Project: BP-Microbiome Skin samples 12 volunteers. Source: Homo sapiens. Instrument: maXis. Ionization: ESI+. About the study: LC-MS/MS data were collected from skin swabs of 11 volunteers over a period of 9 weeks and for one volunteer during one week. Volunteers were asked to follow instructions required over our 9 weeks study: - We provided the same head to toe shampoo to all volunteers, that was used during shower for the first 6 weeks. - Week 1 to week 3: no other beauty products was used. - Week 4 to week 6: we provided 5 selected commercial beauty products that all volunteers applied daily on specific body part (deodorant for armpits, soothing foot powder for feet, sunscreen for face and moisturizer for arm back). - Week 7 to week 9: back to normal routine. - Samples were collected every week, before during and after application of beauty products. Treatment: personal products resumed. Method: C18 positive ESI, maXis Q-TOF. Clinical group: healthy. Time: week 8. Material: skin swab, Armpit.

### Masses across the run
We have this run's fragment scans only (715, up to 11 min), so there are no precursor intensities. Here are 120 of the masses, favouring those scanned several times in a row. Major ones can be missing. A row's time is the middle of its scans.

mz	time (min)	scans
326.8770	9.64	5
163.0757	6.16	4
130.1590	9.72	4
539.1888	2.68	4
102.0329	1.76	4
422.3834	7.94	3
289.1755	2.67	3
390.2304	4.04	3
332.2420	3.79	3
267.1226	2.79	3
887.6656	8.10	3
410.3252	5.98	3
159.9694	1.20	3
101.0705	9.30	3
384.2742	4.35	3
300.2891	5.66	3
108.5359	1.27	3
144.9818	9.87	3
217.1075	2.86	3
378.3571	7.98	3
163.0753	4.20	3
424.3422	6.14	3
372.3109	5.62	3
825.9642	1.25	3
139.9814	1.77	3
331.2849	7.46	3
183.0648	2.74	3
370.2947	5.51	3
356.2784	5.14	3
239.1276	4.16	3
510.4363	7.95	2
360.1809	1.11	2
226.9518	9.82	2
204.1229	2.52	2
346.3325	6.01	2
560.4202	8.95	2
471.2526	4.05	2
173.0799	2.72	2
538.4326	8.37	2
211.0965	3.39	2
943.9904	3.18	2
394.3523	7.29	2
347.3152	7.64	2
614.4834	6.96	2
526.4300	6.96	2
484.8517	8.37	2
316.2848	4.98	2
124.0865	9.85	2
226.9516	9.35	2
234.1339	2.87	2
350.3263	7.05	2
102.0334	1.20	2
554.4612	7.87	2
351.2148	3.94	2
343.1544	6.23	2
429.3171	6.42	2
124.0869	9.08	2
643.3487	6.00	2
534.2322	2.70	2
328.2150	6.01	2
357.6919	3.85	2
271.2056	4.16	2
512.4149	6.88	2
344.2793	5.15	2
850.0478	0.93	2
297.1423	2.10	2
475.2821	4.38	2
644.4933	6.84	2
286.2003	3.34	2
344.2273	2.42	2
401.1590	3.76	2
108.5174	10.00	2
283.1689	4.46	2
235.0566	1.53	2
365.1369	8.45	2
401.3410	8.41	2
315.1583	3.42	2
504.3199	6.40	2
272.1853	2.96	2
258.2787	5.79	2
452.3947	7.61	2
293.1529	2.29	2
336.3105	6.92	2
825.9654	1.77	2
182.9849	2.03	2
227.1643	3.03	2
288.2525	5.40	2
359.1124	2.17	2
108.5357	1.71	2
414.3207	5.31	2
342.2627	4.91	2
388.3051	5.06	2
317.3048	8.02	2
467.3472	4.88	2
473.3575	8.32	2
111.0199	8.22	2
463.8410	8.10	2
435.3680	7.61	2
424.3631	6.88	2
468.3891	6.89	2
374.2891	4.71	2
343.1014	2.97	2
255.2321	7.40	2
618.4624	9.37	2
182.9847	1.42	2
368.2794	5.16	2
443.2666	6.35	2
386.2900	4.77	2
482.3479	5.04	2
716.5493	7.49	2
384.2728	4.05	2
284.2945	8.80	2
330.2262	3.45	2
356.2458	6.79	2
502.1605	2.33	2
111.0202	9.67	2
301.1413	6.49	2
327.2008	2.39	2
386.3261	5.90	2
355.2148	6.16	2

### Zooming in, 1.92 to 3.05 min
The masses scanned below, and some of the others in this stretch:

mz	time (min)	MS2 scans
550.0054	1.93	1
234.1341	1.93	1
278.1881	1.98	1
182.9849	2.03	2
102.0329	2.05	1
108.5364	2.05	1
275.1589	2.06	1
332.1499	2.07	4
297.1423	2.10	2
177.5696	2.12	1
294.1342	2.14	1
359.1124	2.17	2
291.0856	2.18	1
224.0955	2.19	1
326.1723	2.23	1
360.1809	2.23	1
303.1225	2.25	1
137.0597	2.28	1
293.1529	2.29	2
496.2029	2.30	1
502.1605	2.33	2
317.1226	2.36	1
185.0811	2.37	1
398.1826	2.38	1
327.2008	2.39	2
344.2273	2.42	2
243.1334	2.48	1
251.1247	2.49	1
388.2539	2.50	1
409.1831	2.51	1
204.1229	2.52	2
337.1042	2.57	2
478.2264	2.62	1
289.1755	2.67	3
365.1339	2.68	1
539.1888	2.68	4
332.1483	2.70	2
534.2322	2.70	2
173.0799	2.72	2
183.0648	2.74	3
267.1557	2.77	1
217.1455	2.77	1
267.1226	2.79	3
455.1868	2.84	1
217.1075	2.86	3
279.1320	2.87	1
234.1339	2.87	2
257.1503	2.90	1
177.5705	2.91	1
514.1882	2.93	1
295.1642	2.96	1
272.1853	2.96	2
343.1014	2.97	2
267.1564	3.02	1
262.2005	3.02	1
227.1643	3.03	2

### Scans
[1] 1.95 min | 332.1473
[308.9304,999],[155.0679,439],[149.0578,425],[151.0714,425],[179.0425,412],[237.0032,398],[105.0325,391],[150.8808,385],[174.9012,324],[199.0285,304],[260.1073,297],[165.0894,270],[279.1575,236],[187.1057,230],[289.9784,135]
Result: Tentative composition C18H22NO5+. A better scan would help confirm this. Much of the strong signal is not assigned to this ion.

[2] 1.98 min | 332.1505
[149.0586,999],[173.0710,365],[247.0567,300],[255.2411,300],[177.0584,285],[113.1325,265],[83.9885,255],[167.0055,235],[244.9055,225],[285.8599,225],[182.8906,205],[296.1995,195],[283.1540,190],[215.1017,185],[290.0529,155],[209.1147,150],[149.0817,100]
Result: Tentative composition C18H22NO5+. A better scan would help confirm this. Much of the strong signal is not assigned to this ion.

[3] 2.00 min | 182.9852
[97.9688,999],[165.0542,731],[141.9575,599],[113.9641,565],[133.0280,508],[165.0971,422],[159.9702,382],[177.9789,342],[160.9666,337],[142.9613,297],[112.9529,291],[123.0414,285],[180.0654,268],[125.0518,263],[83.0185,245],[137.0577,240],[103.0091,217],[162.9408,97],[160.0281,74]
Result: Reads as inorganic or metal-containing ion. A better scan would help confirm this. (p = 0.78)

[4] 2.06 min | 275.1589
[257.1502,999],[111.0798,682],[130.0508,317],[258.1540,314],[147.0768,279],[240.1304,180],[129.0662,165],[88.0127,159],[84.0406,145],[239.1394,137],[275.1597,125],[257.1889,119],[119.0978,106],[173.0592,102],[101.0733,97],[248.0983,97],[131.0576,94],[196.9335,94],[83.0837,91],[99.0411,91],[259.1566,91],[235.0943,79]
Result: Tentative composition C12H23N2O5+. A better scan would help confirm this. (p = 0.81).
Candidates, with the chance of each: 2-[[(E)-hept-2-enoyl]amino]pentanedioic acid, CCCCC=CC(=O)NC(CCC(=O)O)C(=O)O as [M+NH4]+: 11% | N(2)-(3-hydroxy-3-methylhexanoyl)-glutamine, CCCC(C)(O)CC(=O)NC(CCC(N)=O)C(=O)O as [M+H]+: 6% | none of these: 83%
Peaks: m/z 111.0798 C7H11O+ | m/z 129.0662 C5H9N2O2+ | m/z 130.0508 C5H8NO3+ | m/z 147.0768 C5H11N2O3+ | m/z 239.1394 C12H19N2O3+ (2 H2O lost) | m/z 257.1502 C12H21N2O4+ (H2O lost) | m/z 275.1597 precursor

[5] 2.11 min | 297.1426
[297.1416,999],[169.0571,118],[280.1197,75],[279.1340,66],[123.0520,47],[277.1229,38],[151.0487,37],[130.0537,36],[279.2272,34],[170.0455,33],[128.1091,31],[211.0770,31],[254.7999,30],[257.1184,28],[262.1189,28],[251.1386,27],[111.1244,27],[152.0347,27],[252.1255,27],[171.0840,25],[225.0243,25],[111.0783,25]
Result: Tentative composition C12H22N2NaO5+. A better scan would help confirm this.

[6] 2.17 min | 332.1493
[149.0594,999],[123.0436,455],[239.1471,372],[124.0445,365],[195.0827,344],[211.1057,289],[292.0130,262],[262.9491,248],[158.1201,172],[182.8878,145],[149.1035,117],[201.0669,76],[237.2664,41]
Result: Tentative composition C18H22NO5+. Much of the strong signal is not assigned to this ion.

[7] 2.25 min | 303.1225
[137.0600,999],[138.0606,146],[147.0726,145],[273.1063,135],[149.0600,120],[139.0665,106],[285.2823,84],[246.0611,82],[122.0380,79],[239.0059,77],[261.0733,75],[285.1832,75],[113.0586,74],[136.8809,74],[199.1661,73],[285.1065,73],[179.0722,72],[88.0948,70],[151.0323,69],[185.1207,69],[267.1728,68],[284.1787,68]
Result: Ion formula C17H19O5+; adduct and structure open. (p = 0.92).
Peaks: m/z 113.0586 C6H9O2+ | m/z 137.0600 C8H9O2+ | m/z 149.0600 C9H9O2+ | m/z 261.0733 C14H13O5+ (C3H6 lost)

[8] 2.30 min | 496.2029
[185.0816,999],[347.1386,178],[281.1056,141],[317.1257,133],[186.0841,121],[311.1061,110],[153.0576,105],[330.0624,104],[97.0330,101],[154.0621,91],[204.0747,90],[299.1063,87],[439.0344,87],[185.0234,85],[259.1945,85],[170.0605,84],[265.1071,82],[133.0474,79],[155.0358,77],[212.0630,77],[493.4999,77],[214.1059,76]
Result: Likely formula C20H30O13 ([M+NH4]+, ion C20H34NO13+). (p = 0.94).
Candidates for C20H30O13 [M+NH4]+, with the chance of each: COc1cc(OC2OC(COC3OCC(O)C(O)C3O)C(O)C(O)C2O)cc(OC)c1OC: 10% | none of these: 90%
Peaks: m/z 170.0605 C11H8NO+ | m/z 185.0816 C9H13O4+ | m/z 214.1059 C10H16NO4+ | m/z 265.1071 C14H17O5+

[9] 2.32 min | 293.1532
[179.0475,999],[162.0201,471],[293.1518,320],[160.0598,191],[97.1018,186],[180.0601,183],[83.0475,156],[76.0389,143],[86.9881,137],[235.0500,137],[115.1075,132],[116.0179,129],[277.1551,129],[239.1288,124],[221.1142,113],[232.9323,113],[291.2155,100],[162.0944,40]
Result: [M+H]+ of C12H24N2O4S; a weak lead is S-(1-hydroxy-3-methylhexan-3-yl)-cysteinylglycine, CCCC(C)(CCO)SCC(N)C(=O)NCC(=O)O or something close to it. A better scan would help confirm this. (p = 0.64).
Peaks: m/z 76.0389 C2H6NO2+ | m/z 97.1018 C7H13+ | m/z 160.0598 C6H10NO4+ | m/z 162.0944 C7H16NOS+ | m/z 179.0475 C5H11N2O3S+ | m/z 239.1288 C10H23O4S+ (C2H2N2 lost) | m/z 293.1518 precursor

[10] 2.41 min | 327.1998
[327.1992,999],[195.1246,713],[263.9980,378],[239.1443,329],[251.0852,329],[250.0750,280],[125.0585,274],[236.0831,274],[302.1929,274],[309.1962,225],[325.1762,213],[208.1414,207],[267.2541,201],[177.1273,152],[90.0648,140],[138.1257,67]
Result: Tentative composition C14H31O8+. A better scan would help confirm this. Much of the strong signal is not assigned to this ion.

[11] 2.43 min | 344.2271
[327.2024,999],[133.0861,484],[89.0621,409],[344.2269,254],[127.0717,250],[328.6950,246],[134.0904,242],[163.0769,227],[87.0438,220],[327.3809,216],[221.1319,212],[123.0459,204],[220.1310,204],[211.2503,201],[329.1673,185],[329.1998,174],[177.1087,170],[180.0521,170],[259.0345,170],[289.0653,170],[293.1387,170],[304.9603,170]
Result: [M+NH4]+ of C14H30O8; a weak lead is heptaethylene glycol, OCCOCCOCCOCCOCCOCCOCCO or something close to it. Much of the strong signal is not assigned to this ion.

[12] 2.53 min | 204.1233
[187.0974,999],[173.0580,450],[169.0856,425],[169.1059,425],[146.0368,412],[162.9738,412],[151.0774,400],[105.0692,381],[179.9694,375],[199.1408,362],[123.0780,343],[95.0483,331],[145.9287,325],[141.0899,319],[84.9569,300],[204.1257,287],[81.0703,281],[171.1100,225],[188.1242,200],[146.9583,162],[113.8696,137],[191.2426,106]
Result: Tentative composition C9H18NO4+. Much of the strong signal is not assigned to this ion.

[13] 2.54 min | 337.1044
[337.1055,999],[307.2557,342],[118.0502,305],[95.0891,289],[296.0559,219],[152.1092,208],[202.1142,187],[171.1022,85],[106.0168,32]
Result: Tentative composition C18H18NaO5+. This ion alone may not settle the call. Much of the strong signal is not assigned to this ion.

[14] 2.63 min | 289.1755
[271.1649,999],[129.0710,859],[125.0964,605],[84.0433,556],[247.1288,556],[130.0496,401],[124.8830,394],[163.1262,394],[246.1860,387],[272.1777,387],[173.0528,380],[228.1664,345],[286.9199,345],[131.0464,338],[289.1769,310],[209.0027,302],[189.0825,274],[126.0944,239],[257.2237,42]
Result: Likely formula C13H24N2O5 ([M+H]+, ion C13H25N2O5+). (p = 0.84). Class: Carboxylic acids and derivatives. A better scan would help confirm this.
Candidates for C13H24N2O5 [M+H]+, with the chance of each: 5-amino-2-(3-hydroxyoctanoylamino)-5-oxopentanoic acid, CCCCCC(O)CC(=O)NC(CCC(N)=O)C(=O)O (in silico): 11% | CCCCC(C)(O)CC(=O)NC(CCC(N)=O)C(=O)O: 8% | none of these: 81%
Peaks: m/z 84.0433 C4H6NO+ | m/z 125.0964 C8H13O+ | m/z 129.0710 C10H9+ | m/z 130.0496 C5H8NO3+ | m/z 131.0464 C4H7N2O3+ | m/z 247.1288 C10H19N2O5+ (C3H6 lost) | m/z 271.1649 C13H23N2O4+ (H2O lost) | m/z 289.1769 precursor

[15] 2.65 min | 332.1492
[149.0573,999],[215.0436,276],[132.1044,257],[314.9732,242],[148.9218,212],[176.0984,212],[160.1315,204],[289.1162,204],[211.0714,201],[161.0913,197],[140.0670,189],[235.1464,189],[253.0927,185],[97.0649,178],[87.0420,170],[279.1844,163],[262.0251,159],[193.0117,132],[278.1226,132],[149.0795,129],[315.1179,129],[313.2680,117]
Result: Tentative composition C18H22NO5+. A better scan would help confirm this. Much of the strong signal is not assigned to this ion.

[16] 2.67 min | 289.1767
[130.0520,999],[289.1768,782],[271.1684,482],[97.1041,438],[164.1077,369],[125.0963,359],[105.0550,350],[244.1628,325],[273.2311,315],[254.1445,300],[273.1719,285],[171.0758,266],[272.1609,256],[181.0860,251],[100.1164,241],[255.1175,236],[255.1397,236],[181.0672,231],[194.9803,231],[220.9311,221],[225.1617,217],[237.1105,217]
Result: Tentative composition C13H25N2O5+. A better scan would help confirm this.

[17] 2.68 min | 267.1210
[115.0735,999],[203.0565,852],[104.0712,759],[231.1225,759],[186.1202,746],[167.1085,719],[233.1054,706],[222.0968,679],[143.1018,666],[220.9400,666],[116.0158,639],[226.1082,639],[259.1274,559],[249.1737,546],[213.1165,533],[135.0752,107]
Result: Tentative composition C14H19O5+. A better scan would help confirm this. Much of the strong signal is not assigned to this ion.

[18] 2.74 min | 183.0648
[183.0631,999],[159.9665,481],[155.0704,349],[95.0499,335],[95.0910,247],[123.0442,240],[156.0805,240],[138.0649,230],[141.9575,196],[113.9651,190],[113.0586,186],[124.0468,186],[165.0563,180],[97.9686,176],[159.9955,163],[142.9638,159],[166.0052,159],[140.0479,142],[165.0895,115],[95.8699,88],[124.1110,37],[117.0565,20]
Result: Likely formula C9H10O4 ([M+H]+, ion C9H11O4+).

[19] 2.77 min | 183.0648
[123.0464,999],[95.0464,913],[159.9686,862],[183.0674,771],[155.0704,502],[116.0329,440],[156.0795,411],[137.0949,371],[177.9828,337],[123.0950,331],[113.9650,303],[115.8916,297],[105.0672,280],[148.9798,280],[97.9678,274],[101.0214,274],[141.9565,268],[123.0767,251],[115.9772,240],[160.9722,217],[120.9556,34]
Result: Mass differences fit CO to 155.0704.

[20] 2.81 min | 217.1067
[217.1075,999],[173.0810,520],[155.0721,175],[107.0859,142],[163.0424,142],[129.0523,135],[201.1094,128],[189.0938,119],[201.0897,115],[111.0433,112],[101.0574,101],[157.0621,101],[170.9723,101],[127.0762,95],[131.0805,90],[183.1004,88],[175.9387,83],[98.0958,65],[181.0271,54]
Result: Ion formula C10H17O5+; adduct and structure open. A better scan would help confirm this.

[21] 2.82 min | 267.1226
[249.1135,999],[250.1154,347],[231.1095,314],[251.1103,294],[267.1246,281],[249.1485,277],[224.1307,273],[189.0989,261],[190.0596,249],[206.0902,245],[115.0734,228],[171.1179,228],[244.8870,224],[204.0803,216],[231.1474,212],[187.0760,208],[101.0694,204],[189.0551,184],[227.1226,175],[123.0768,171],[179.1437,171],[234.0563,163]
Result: Ion formula C14H19O5+; adduct and structure open. A better scan would help confirm this. Much of the strong signal is not assigned to this ion.

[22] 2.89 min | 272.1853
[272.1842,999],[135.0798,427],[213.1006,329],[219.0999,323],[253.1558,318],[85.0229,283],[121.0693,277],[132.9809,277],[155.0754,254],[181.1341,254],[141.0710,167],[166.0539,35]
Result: Tentative composition C14H26NO4+. A better scan would help confirm this.

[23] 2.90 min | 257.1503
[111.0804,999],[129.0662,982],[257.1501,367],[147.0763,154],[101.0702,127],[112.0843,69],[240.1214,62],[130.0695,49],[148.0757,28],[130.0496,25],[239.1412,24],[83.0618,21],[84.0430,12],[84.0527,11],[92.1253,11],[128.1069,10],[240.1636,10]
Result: Likely formula C12H20N2O4 ([M+H]+, ion C12H21N2O4+). (p = 0.98).
Peaks: m/z 101.0702 C4H9N2O+ | m/z 111.0804 C7H11O+ | m/z 129.0662 C5H9N2O2+ | m/z 147.0763 C5H11N2O3+ | m/z 240.1214 C12H18NO4+ (NH3 lost) | m/z 257.1501 precursor

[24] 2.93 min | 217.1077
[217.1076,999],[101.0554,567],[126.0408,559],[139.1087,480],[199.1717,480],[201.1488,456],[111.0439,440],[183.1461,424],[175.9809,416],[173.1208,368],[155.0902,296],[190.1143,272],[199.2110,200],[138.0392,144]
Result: Ion formula C10H17O5+; adduct and structure open. A better scan would help confirm this. Much of the strong signal is not assigned to this ion.

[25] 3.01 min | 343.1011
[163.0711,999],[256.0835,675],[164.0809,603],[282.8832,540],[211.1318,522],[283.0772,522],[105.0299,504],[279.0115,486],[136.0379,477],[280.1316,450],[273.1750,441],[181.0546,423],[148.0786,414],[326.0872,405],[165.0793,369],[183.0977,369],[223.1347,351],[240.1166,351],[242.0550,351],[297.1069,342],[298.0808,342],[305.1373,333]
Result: Tentative composition C15H19O9+. A better scan would help confirm this. Much of the strong signal is not assigned to this ion.

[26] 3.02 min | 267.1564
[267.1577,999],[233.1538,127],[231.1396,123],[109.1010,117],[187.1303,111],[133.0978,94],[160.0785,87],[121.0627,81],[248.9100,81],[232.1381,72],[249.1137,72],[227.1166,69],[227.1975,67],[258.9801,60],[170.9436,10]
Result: Tentative composition C15H23O4+. A better scan would help confirm this.

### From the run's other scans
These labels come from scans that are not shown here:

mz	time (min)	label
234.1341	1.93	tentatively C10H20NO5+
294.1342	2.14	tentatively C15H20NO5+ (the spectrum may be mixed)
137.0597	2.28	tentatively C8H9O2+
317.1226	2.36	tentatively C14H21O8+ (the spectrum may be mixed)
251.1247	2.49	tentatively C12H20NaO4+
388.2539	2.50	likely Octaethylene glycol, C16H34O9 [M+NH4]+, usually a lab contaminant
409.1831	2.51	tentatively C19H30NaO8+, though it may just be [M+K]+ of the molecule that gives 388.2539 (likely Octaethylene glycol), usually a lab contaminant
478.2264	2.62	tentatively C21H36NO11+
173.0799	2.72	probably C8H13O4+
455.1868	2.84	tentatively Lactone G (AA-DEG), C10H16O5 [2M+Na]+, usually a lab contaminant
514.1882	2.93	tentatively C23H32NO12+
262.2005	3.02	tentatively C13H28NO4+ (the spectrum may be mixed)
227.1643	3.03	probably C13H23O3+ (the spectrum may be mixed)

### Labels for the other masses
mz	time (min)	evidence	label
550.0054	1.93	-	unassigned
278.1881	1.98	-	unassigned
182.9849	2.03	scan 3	probably an inorganic or metal-containing ion
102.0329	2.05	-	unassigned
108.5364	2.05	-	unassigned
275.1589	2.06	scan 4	tentatively C12H23N2O5+
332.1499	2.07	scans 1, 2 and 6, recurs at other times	tentatively C18H22NO5+ (the spectrum may be mixed) (perhaps background, or a peak's tail)
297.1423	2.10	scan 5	tentatively C12H22N2NaO5+
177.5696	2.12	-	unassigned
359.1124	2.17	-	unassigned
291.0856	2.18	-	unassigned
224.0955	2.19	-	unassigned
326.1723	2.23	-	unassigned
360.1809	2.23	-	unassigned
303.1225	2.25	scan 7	C17H19O5+
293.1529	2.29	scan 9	tentatively S-(1-hydroxy-3-methylhexan-3-yl)-cysteinylglycine or an isomer, C12H24N2O4S [M+H]+
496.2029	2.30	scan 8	probably C20H30O13 [M+NH4]+
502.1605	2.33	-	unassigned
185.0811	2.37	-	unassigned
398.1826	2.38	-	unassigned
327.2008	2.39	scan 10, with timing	probably [M+H]+ of the molecule that gives 344.2273 (tentatively heptaethylene glycol or an isomer), usually a lab contaminant
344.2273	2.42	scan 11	tentatively heptaethylene glycol or an isomer, C14H30O8 [M+NH4]+ (the spectrum may be mixed), usually a lab contaminant
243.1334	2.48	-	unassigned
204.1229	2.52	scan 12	tentatively C9H18NO4+ (the spectrum may be mixed)
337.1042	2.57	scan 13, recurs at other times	tentatively C18H18NaO5+ (the spectrum may be mixed) (perhaps background, or a peak's tail)
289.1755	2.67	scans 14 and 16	probably C13H24N2O5 [M+H]+
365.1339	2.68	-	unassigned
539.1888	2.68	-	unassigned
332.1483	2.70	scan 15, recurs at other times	tentatively C18H22NO5+ (the spectrum may be mixed) (perhaps background, or a peak's tail)
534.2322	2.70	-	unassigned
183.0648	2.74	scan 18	probably C9H10O4 [M+H]+
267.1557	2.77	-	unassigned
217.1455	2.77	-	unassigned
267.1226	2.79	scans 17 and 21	tentatively C14H19O5+ (the spectrum may be mixed)
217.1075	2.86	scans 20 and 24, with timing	probably [M+H]+ of the molecule that gives 455.1868 (tentatively Lactone G (AA-DEG)), usually a lab contaminant
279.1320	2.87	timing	probably [M+Na]+ of the molecule that gives 257.1503 (C12H20N2O4)
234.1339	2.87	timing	probably [M+NH4]+ of the molecule that gives 455.1868 (tentatively Lactone G (AA-DEG)), usually a lab contaminant
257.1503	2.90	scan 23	probably C12H20N2O4 [M+H]+
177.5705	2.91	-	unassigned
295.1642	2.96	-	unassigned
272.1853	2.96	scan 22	tentatively C14H26NO4+
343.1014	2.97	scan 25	tentatively C15H19O9+ (the spectrum may be mixed)
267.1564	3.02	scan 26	tentatively C15H23O4+

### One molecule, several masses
- At 2.42 min, 2 masses probably come from one molecule, tentatively heptaethylene glycol or an isomer (C14H30O8), usually a lab contaminant: 344.2273 [M+NH4]+ and 327.2008 [M+H]+.
- At 2.84 min, 3 masses probably come from one molecule, tentatively Lactone G (AA-DEG) (C10H16O5), usually a lab contaminant: 455.1868 [2M+Na]+, 217.1075 [M+H]+ and 234.1339 [M+NH4]+.
- At 2.90 min, 2 masses probably come from one molecule, C12H20N2O4: 257.1503 [M+H]+ and 279.1320 [M+Na]+.